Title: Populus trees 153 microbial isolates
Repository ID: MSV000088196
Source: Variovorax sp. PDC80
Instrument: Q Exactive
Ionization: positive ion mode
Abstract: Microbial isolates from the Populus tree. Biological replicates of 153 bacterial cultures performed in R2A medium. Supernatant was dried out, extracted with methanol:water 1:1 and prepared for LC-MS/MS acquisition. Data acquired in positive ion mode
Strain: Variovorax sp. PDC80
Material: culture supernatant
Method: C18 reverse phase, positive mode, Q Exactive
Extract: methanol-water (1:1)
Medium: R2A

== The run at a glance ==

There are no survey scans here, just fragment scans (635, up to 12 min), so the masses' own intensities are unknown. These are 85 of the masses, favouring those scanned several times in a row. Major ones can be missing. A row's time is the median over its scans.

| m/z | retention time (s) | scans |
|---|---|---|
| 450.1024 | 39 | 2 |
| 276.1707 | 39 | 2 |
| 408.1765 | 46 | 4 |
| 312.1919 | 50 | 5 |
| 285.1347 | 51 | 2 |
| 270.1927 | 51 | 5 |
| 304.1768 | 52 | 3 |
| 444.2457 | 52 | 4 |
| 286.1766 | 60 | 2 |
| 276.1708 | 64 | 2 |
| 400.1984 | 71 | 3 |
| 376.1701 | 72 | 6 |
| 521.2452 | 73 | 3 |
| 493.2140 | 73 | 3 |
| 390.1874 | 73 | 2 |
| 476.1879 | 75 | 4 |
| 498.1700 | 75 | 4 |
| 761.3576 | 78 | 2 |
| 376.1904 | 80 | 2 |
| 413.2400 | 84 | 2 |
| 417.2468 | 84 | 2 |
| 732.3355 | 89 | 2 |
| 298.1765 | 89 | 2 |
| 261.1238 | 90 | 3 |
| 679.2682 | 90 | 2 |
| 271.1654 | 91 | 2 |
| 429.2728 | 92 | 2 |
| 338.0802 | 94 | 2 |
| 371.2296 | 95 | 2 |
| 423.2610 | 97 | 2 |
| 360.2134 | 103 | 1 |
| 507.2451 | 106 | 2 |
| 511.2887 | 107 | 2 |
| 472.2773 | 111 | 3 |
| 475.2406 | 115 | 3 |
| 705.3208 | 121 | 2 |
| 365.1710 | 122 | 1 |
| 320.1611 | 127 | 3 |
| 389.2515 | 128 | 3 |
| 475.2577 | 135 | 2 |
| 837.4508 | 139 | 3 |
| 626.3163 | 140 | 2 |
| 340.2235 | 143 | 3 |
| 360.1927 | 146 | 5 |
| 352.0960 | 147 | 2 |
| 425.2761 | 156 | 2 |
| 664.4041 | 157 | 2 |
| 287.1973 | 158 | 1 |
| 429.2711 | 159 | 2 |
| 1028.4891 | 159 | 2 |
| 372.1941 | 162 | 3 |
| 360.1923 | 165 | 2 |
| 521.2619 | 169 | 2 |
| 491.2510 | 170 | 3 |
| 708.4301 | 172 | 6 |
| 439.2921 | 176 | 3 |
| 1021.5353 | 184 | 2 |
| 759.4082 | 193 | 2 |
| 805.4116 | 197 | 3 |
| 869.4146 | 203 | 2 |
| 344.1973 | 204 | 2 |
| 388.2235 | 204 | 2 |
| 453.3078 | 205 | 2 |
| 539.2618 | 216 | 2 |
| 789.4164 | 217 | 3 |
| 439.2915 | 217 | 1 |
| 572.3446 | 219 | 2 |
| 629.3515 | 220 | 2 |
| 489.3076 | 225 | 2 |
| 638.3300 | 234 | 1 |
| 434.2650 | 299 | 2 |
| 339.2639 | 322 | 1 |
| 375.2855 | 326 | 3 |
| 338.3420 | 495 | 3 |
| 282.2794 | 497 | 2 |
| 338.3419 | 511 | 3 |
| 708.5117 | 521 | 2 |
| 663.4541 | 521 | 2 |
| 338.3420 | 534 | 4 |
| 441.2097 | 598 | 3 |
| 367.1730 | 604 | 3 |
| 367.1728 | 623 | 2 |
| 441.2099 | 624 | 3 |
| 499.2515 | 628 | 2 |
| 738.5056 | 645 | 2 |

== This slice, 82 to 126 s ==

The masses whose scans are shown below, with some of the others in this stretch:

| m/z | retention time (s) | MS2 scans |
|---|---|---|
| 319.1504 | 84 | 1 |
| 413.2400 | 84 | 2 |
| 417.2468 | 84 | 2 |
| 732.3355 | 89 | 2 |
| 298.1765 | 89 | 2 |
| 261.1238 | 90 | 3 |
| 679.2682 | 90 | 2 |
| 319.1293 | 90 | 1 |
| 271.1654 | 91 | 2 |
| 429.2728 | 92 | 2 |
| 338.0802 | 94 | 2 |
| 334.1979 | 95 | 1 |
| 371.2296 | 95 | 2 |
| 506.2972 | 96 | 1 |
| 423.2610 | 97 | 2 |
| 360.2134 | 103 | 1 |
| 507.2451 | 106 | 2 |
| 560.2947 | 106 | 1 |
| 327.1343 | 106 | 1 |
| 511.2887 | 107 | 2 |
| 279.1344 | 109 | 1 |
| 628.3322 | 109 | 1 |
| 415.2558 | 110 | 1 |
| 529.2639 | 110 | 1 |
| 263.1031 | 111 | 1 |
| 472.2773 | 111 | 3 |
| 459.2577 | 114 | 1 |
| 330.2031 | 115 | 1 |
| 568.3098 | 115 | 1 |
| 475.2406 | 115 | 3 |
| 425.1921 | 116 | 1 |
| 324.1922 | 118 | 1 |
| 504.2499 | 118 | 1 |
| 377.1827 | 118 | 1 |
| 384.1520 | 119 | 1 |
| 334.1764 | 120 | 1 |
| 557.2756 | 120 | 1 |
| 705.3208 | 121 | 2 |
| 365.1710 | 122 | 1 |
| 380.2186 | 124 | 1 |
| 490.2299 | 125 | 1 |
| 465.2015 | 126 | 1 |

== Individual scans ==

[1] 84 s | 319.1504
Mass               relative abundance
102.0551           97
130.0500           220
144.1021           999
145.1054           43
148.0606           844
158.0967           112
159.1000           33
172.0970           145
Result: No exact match. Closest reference: Leu-Glu, CC(C)CC(N)C(=O)NC(CCC(=O)O)C(=O)O ([M+H]+ 261.1445), shifted by +58.0055 (+C2H2O2). So [M+H]+ of C13H22N2O7. The formula is firmer than the structure.
Assigned peaks:
- 102.0551 C4H8NO2+
- 130.0500 C5H8NO3+
- 144.1021 C7H14NO2+
- 148.0606 C5H10NO4+

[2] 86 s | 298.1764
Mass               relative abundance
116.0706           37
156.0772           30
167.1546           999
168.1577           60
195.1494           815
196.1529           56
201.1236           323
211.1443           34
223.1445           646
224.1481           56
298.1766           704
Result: Best ion formula, uncertain: C14H24N3O4+. (p = 0.52).
Assigned peaks:
- 167.1546 C10H19N2+
- 195.1494 C11H19N2O+
- 201.1236 C9H17N2O3+
- 223.1445 C12H19N2O2+
- 298.1766 C14H24N3O4+ (precursor)

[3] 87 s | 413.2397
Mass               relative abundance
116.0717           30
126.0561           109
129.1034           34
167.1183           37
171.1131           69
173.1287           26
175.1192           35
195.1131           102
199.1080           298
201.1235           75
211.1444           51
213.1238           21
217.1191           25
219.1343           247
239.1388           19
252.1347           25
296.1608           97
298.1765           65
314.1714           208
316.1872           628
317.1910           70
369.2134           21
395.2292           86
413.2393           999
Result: Ion C19H33N4O6+, likely [M+H]+ of C19H32N4O6; structure open. (p = 1.00).
Chance of each structure for C19H32N4O6 [M+H]+:
- CC(C)C(NC(=O)C(NC(=O)C1CCCN1C(=O)C1CCCN1)C(C)O)C(=O)O (in silico) (20%)
- not listed (80%)
Assigned peaks:
- 167.1183 C9H15N2O+
- 171.1131 C8H15N2O2+
- 173.1287 C8H17N2O2+
- 175.1192 C6H15N4O2+
- 195.1131 C10H15N2O2+
- 199.1080 C9H15N2O3+
- 201.1235 C9H17N2O3+
- 211.1444 C11H19N2O2+
- 219.1343 C9H19N2O4+
- 252.1347 C12H18N3O3+
- 296.1608 C14H22N3O4+
- 298.1765 C14H24N3O4+
- 314.1714 C14H24N3O5+
- 316.1872 C14H26N3O5+
- 395.2292 C19H31N4O5+
- 413.2393 C19H33N4O6+ (precursor)

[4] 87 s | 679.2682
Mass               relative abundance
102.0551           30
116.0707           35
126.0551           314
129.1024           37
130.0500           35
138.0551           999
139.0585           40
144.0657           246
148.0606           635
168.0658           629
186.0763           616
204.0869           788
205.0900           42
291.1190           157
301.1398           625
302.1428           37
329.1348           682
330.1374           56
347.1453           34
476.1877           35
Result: Neutral formula C27H42N4O16 ([M+H]+); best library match (NAG)(anNAM)-Ae, SMILES CC(=O)NC1C(OC2C3COC(O3)C(NC(C)=O)C2OC(C)C(=O)NC(C)C(=O)NC(CCC(=O)O)C(=O)O)OC(CO)C(O)C1O. Regioisomers cannot be ruled out by MS2.
Assigned peaks:
- 116.0707 C5H10NO2+
- 126.0551 C6H8NO2+
- 138.0551 C7H8NO2+
- 144.0657 C6H10NO3+
- 148.0606 C5H10NO4+ (*NC(CCC(=O)O)C(=O)O)
- 168.0658 C8H10NO3+
- 186.0763 C8H12NO4+
- 204.0869 C8H14NO5+ HexNAc oxonium
- 291.1190 C11H19N2O7+ (*OC(C)C(=O)NC(C)C(=O)NC(CCC(=O)O)C(=O)O)
- 301.1398 C13H21N2O6+
- 329.1348 C14H21N2O7+

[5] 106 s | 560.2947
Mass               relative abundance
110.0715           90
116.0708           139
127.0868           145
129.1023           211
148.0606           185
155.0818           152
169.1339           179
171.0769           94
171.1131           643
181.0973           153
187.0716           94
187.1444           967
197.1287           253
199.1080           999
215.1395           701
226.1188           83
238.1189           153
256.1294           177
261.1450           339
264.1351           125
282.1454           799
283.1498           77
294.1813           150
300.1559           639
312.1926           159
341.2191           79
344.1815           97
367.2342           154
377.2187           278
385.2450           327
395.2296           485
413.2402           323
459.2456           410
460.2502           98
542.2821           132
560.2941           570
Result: Ion C24H42N5O10+, likely [M+H]+ of C24H41N5O10; structure open. (p = 0.98).
Assigned peaks:
- 110.0715 C5H8N3+
- 116.0708 C5H10NO2+
- 127.0868 C6H11N2O+
- 148.0606 C5H10NO4+
- 155.0818 C7H11N2O2+
- 169.1339 C9H17N2O+
- 171.0769 C7H11N2O3+
- 171.1131 C8H15N2O2+
- 181.0973 C9H13N2O2+
- 187.0716 C7H11N2O4+
- 187.1444 C9H19N2O2+
- 197.1287 C10H17N2O2+
- 199.1080 C9H15N2O3+
- 215.1395 C10H19N2O3+
- 226.1188 C10H16N3O3+
- 238.1189 C11H16N3O3+
- 256.1294 C11H18N3O4+
- 261.1450 C11H21N2O5+
- 264.1351 C13H18N3O3+
- 282.1454 C13H20N3O4+
- 294.1813 C15H24N3O3+
- 300.1559 C13H22N3O5+
- 312.1926 C15H26N3O4+
- 341.2191 C16H29N4O4+
- 344.1815 C15H26N3O6+
- 395.2296 C19H31N4O5+
- 413.2402 C19H33N4O6+
- 459.2456 C20H35N4O8+
- 542.2821 C24H40N5O9+
- 560.2941 C24H42N5O10+ (precursor)

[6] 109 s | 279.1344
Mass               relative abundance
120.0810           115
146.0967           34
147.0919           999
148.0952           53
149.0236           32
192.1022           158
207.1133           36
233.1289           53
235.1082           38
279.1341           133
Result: Ion C14H19N2O4+, likely [M+H]+ of C14H18N2O4; structure open. (p = 0.94).
Assigned peaks:
- 147.0919 C9H11N2+
- 192.1022 C11H14NO2+
- 233.1289 C13H17N2O2+
- 279.1341 C14H19N2O4+ (precursor)

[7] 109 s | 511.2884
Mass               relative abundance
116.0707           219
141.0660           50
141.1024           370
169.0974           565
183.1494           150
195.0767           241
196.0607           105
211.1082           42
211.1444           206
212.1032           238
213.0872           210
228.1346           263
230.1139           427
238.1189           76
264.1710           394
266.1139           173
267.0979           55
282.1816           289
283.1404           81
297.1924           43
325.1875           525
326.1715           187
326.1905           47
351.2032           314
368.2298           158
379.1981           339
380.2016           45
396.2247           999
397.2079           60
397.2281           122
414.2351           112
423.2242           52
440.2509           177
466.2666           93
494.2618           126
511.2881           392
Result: Ion C23H39N6O7+, likely [M+H]+ of C23H38N6O7; structure open. (p = 0.98).
Assigned peaks:
- 116.0707 C5H10NO2+
- 141.0660 C6H9N2O2+
- 141.1024 C7H13N2O+
- 169.0974 C8H13N2O2+
- 183.1494 C10H19N2O+
- 195.0767 C9H11N2O3+
- 196.0607 C9H10NO4+
- 211.1082 C10H15N2O3+
- 211.1444 C11H19N2O2+
- 212.1032 C9H14N3O3+
- 213.0872 C9H13N2O4+
- 228.1346 C10H18N3O3+
- 230.1139 C9H16N3O4+
- 238.1189 C11H16N3O3+
- 264.1710 C14H22N3O2+
- 266.1139 C12H16N3O4+
- 267.0979 C12H15N2O5+
- 282.1816 C14H24N3O3+
- 283.1404 C12H19N4O4+
- 297.1924 C14H25N4O3+
- 325.1875 C15H25N4O4+
- 326.1715 C15H24N3O5+
- 351.2032 C17H27N4O4+
- 368.2298 C17H30N5O4+
- 379.1981 C18H27N4O5+
- 396.2247 C18H30N5O5+
- 397.2079 C18H29N4O6+
- 414.2351 C18H32N5O6+
- 423.2242 C20H31N4O6+
- 440.2509 C20H34N5O6+
- 466.2666 C22H36N5O6+
- 494.2618 C23H36N5O7+
- 511.2881 C23H39N6O7+ (precursor)

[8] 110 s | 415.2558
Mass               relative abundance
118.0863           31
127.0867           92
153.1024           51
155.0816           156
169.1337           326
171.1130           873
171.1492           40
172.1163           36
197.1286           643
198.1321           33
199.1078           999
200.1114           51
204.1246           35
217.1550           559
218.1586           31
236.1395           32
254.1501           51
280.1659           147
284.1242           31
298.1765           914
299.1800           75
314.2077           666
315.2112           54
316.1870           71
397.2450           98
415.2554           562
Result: Ion C19H35N4O6+, likely [M+H]+ of C19H34N4O6; structure open. (p = 1.00).
Chance of each structure for C19H34N4O6 [M+H]+:
- CC(C)C(NC(=O)C(NC(=O)C1CCCN1C(=O)C(N)C(C)O)C(C)C)C(=O)O (in silico) (18%)
- not listed (82%)
Assigned peaks:
- 127.0867 C6H11N2O+
- 153.1024 C8H13N2O+
- 155.0816 C7H11N2O2+
- 169.1337 C9H17N2O+
- 171.1130 C8H15N2O2+
- 197.1286 C10H17N2O2+
- 199.1078 C9H15N2O3+
- 217.1550 C10H21N2O3+
- 254.1501 C12H20N3O3+
- 280.1659 C14H22N3O3+
- 298.1765 C14H24N3O4+
- 314.2077 C15H28N3O4+
- 316.1870 C14H26N3O5+
- 397.2450 C19H33N4O5+
- 415.2554 C19H35N4O6+ (precursor)

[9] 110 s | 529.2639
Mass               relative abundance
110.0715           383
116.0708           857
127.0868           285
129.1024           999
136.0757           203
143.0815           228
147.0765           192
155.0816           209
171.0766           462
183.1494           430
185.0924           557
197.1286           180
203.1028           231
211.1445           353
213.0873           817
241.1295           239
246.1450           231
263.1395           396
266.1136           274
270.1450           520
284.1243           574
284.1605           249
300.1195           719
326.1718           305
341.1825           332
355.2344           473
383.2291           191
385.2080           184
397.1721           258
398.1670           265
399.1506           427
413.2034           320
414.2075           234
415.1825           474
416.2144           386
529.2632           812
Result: Fragments with one fitting formula: 171.0766 C7H11N2O3+, 155.0816 C7H11N2O2+, 147.0765 C5H11N2O3+, 143.0815 C6H11N2O2+, 136.0757 C8H10NO+, 127.0868 C6H11N2O+, 116.0708 C5H10NO2+, 110.0715 C5H8N3+. Often a marker: 136.0757 (tyrosine immonium), 110.0715 (histidine immonium); isomers are possible.

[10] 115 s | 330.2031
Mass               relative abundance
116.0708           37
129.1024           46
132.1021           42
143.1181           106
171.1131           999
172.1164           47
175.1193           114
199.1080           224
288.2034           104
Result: Ion C15H28N3O5+, likely [M+H]+ of C15H27N3O5; structure open. (p = 0.97).
Assigned peaks:
- 132.1021 C6H14NO2+
- 143.1181 C7H15N2O+
- 171.1131 C8H15N2O2+
- 199.1080 C9H15N2O3+

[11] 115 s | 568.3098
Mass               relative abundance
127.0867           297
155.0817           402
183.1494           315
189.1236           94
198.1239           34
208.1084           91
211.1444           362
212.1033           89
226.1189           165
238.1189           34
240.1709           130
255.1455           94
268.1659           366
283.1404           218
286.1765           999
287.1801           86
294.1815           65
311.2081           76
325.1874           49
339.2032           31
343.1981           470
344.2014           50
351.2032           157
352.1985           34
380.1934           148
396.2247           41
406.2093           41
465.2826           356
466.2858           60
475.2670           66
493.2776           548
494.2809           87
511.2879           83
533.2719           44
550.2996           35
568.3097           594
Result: Ion C25H42N7O8+, likely [M+H]+ of C25H41N7O8; structure open. (p = 0.97). Likely class: Polypeptides.
Assigned peaks:
- 127.0867 C6H11N2O+
- 155.0817 C7H11N2O2+
- 183.1494 C10H19N2O+
- 189.1236 C8H17N2O3+
- 208.1084 C10H14N3O2+
- 211.1444 C11H19N2O2+
- 212.1033 C9H14N3O3+
- 226.1189 C10H16N3O3+
- 240.1709 C12H22N3O2+
- 255.1455 C11H19N4O3+
- 268.1659 C13H22N3O3+
- 283.1404 C12H19N4O4+
- 286.1765 C13H24N3O4+
- 294.1815 C15H24N3O3+
- 311.2081 C15H27N4O3+
- 325.1874 C15H25N4O4+
- 343.1981 C15H27N4O5+
- 351.2032 C17H27N4O4+
- 380.1934 C17H26N5O5+
- 396.2247 C18H30N5O5+
- 406.2093 C19H28N5O5+
- 465.2826 C22H37N6O5+
- 475.2670 C23H35N6O5+
- 493.2776 C23H37N6O6+
- 511.2879 C23H39N6O7+
- 533.2719 C25H37N6O7+
- 568.3097 C25H42N7O8+ (precursor)

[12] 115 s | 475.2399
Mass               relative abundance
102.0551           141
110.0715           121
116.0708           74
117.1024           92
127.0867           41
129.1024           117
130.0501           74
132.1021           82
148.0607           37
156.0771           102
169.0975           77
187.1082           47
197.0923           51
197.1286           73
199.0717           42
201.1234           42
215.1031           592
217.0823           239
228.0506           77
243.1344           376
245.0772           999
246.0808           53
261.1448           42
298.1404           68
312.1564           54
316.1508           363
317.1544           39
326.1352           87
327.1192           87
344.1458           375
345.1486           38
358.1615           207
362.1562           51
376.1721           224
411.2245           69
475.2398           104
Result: Ion C20H35N4O9+, likely [M+H]+ of C20H34N4O9; structure open. (p = 0.99).
Assigned peaks:
- 102.0551 C4H8NO2+
- 110.0715 C5H8N3+
- 116.0708 C5H10NO2+
- 117.1024 C5H13N2O+
- 127.0867 C6H11N2O+
- 130.0501 C5H8NO3+
- 132.1021 C6H14NO2+
- 156.0771 C6H10N3O2+
- 169.0975 C8H13N2O2+
- 187.1082 C8H15N2O3+
- 197.0923 C9H13N2O3+
- 197.1286 C10H17N2O2+
- 199.0717 C8H11N2O4+
- 201.1234 C9H17N2O3+
- 215.1031 C9H15N2O4+
- 217.0823 C8H13N2O5+
- 228.0506 C9H10NO6+
- 243.1344 C11H19N2O4+
- 245.0772 C9H13N2O6+
- 261.1448 C11H21N2O5+
- 298.1404 C13H20N3O5+
- 312.1564 C14H22N3O5+
- 316.1508 C13H22N3O6+
- 326.1352 C14H20N3O6+
- 327.1192 C14H19N2O7+
- 344.1458 C14H22N3O7+
- 358.1615 C15H24N3O7+
- 362.1562 C14H24N3O8+
- 376.1721 C15H26N3O8+
- 411.2245 C19H31N4O6+
- 475.2398 C20H35N4O9+ (precursor)

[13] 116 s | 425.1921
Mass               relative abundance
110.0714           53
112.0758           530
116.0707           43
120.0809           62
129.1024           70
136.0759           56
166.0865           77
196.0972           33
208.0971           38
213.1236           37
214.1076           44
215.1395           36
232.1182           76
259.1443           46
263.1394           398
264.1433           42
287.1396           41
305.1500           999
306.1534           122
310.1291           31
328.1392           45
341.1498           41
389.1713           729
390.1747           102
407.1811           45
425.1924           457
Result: Ion C20H29N2O8+, likely [M+H]+ of C20H28N2O8; structure open. (p = 0.99).
Assigned peaks:
- 112.0758 C6H10NO+
- 116.0707 C5H10NO2+
- 136.0759 C8H10NO+
- 166.0865 C9H12NO2+
- 214.1076 C10H16NO4+
- 232.1182 C10H18NO5+
- 259.1443 C15H19N2O2+
- 263.1394 C14H19N2O3+
- 287.1396 C16H19N2O3+
- 305.1500 C16H21N2O4+
- 328.1392 C15H22NO7+
- 341.1498 C19H21N2O4+
- 389.1713 C20H25N2O6+
- 407.1811 C20H27N2O7+
- 425.1924 C20H29N2O8+ (precursor)

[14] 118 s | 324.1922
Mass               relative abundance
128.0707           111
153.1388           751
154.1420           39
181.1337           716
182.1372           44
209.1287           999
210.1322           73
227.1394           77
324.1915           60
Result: Ion C16H26N3O4+, likely [M+H]+ of C16H25N3O4; structure open. (p = 0.98). Likely class: Carboxylic acids and derivatives.
Assigned peaks:
- 128.0707 C6H10NO2+
- 153.1388 C9H17N2+
- 181.1337 C10H17N2O+
- 209.1287 C11H17N2O2+
- 227.1394 C11H19N2O3+
- 324.1915 C16H26N3O4+ (precursor)

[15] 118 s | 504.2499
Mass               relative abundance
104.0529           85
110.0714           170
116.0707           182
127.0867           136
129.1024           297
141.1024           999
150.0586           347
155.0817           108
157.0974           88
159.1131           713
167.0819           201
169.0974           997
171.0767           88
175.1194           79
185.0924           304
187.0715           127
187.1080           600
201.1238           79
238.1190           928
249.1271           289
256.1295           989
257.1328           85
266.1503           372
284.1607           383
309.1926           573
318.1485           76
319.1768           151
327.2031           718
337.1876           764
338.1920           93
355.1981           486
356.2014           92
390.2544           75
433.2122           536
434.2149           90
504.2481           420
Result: Ion C21H38N5O7S+, likely [M+H]+ of C21H37N5O7S; structure open. (p = 0.98).
Chance of each structure for C21H37N5O7S [M+H]+:
- CSCCC(NC(=O)C(NC(=O)C(CO)NC(=O)C1CCCN1C(=O)C(C)N)C(C)C)C(=O)O (in silico) (10%)
- not listed (90%)
Assigned peaks:
- 104.0529 C4H10NS+
- 110.0714 C5H8N3+
- 116.0707 C5H10NO2+
- 127.0867 C6H11N2O+
- 141.1024 C7H13N2O+
- 150.0586 C5H12NO2S+
- 155.0817 C7H11N2O2+
- 157.0974 C7H13N2O2+
- 159.1131 C7H15N2O2+
- 167.0819 C8H11N2O2+
- 169.0974 C8H13N2O2+
- 171.0767 C7H11N2O3+
- 175.1194 C6H15N4O2+
- 185.0924 C8H13N2O3+
- 187.0715 C7H11N2O4+
- 187.1080 C8H15N2O3+
- 201.1238 C9H17N2O3+
- 238.1190 C11H16N3O3+
- 256.1295 C11H18N3O4+
- 266.1503 C13H20N3O3+
- 284.1607 C13H22N3O4+
- 309.1926 C15H25N4O3+
- 318.1485 C13H24N3O4S+
- 319.1768 C16H23N4O3+
- 327.2031 C15H27N4O4+
- 337.1876 C16H25N4O4+
- 355.1981 C16H27N4O5+
- 390.2544 C17H36N5O3S+
- 433.2122 C18H33N4O6S+
- 504.2481 C21H38N5O7S+ (precursor)

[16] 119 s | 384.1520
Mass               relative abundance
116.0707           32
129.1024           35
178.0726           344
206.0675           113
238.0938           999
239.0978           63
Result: Losses from the precursor: C6H10O4 to 238.0938.

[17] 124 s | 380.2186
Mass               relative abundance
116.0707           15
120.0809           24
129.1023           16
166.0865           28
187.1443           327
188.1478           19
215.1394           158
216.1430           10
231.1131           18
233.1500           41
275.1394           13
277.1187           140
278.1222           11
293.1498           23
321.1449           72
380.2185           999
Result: Ion C19H30N3O5+, likely [M+H]+ of C19H29N3O5; structure open. (p = 0.84).
Assigned peaks:
- 116.0707 C5H10NO2+
- 166.0865 C9H12NO2+
- 187.1443 C9H19N2O2+
- 215.1394 C10H19N2O3+
- 231.1131 C13H15N2O2+
- 233.1500 C10H21N2O4+
- 275.1394 C15H19N2O3+
- 277.1187 C14H17N2O4+
- 293.1498 C15H21N2O4+
- 321.1449 C16H21N2O5+
- 380.2185 C19H30N3O5+ (precursor)

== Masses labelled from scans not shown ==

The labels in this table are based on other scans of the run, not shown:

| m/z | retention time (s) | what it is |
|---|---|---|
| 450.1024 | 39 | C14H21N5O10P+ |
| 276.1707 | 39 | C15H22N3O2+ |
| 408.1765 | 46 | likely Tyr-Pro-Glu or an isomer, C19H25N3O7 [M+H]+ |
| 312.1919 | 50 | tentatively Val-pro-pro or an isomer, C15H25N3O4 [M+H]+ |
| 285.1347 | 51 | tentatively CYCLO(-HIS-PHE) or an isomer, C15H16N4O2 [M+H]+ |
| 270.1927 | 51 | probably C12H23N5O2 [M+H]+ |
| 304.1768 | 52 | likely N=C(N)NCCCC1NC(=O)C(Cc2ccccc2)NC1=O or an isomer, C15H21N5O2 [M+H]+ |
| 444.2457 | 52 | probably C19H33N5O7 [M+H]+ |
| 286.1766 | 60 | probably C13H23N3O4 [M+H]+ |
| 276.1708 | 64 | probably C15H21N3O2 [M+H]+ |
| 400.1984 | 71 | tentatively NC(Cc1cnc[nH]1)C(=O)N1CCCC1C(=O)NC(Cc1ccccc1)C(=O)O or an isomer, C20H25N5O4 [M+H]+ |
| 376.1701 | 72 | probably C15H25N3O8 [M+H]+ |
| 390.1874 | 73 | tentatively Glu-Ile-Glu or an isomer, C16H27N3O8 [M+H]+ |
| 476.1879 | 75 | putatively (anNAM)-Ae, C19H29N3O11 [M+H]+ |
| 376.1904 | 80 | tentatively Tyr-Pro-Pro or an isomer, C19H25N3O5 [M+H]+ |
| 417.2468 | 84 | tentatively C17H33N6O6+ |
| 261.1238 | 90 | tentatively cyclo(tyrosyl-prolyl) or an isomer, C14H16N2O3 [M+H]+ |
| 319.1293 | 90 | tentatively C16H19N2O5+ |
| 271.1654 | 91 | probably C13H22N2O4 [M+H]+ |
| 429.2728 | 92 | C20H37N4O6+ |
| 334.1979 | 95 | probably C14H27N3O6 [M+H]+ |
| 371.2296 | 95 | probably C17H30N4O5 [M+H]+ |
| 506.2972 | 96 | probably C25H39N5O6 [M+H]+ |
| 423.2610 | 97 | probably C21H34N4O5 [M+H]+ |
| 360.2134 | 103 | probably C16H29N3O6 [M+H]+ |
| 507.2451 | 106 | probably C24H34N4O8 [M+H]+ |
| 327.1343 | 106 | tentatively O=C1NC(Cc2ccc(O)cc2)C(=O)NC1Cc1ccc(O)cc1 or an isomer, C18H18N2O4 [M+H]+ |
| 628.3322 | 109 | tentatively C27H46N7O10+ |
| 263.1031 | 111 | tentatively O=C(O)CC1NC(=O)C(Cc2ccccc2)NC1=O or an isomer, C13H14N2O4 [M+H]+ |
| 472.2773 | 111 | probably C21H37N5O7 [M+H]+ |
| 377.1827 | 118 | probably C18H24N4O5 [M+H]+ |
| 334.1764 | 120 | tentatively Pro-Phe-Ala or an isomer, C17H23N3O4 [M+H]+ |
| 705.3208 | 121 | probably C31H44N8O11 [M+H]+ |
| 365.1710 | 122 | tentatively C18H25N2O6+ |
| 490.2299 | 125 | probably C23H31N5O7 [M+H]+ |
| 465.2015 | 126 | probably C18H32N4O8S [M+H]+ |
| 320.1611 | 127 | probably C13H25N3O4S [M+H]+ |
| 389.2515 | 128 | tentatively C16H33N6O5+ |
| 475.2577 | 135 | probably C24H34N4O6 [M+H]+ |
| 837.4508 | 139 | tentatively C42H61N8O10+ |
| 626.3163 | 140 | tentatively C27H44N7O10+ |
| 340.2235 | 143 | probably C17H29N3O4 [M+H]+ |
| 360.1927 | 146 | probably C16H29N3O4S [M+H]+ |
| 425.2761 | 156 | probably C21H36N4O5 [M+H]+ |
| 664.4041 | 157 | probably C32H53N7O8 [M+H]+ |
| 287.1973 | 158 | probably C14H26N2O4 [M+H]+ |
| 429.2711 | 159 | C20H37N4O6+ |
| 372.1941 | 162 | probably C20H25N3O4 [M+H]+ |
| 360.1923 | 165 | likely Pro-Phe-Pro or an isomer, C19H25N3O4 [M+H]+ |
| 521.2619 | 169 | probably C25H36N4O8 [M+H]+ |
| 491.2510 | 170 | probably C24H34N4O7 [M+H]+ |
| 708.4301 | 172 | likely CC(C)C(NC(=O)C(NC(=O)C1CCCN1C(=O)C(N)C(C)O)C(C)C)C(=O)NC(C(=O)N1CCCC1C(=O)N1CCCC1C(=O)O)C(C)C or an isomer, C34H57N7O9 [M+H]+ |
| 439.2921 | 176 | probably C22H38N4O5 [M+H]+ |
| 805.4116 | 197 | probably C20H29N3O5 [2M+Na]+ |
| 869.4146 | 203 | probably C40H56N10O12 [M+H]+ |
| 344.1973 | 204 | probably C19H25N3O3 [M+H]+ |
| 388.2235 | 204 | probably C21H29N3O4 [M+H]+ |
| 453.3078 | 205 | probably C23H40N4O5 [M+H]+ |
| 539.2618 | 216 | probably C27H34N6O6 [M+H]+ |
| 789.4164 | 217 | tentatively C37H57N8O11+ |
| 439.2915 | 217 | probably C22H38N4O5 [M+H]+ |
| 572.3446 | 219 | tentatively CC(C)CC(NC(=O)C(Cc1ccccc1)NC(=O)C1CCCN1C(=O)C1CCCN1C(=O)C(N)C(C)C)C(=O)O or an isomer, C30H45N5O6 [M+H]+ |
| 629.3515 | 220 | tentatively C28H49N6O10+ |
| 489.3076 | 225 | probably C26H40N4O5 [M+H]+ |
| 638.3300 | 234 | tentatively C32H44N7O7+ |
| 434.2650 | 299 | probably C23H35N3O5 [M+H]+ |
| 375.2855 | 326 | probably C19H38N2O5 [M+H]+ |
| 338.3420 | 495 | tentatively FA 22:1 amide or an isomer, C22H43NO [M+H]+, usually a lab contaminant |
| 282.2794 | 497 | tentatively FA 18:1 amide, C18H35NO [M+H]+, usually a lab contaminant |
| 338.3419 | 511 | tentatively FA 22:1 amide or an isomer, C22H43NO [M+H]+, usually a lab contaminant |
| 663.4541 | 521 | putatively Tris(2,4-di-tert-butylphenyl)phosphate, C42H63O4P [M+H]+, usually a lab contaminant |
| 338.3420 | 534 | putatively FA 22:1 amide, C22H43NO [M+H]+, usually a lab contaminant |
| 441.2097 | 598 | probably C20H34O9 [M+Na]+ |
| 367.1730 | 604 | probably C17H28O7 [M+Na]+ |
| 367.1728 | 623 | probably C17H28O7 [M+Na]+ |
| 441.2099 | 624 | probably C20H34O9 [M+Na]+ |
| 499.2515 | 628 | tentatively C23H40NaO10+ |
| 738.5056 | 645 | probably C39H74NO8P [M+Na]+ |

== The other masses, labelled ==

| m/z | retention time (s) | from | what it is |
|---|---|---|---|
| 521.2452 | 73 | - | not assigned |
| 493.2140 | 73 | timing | probably [M+NH4]+ of the molecule that gives 476.1879 (putatively (anNAM)-Ae) |
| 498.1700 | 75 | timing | probably [M+Na]+ of the molecule that gives 476.1879 (putatively (anNAM)-Ae) |
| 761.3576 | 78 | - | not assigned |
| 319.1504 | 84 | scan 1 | probably C13H22N2O7 [M+H]+ |
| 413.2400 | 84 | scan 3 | probably C19H32N4O6 [M+H]+ |
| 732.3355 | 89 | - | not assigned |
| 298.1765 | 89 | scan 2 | tentatively C14H24N3O4+ |
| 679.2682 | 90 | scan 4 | putatively (NAG)(anNAM)-Ae, C27H42N4O16 [M+H]+ |
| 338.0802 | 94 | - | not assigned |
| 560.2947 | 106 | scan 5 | probably C24H41N5O10 [M+H]+ |
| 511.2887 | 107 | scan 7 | probably C23H38N6O7 [M+H]+ |
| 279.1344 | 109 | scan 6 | probably C14H18N2O4 [M+H]+ |
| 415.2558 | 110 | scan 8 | probably C19H34N4O6 [M+H]+ |
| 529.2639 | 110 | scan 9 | not assigned |
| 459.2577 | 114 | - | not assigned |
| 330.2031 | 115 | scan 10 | probably C15H27N3O5 [M+H]+ |
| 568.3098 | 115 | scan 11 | probably C25H41N7O8 [M+H]+ |
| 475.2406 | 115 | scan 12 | probably C20H34N4O9 [M+H]+ |
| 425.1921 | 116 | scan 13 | probably C20H28N2O8 [M+H]+ |
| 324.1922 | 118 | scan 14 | probably C16H25N3O4 [M+H]+ |
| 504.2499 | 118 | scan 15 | probably C21H37N5O7S [M+H]+ |
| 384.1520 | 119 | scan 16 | not assigned |
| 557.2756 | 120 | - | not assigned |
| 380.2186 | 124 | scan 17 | probably C19H29N3O5 [M+H]+ |
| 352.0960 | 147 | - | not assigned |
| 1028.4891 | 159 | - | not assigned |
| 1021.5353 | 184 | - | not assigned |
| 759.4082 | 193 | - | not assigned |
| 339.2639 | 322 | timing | probably [M+H-2H2O]+ of the molecule that gives 375.2855 (C19H38N2O5) |
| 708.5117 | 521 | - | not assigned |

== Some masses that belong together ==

- At 75 s, 3 masses probably come from one molecule, putatively (anNAM)-Ae (C19H29N3O11): 476.1879 [M+H]+, 498.1700 [M+Na]+ and 493.2140 [M+NH4]+.
- At 326 s, 2 masses probably come from one molecule, C19H38N2O5: 375.2855 [M+H]+ and 339.2639 [M+H-2H2O]+.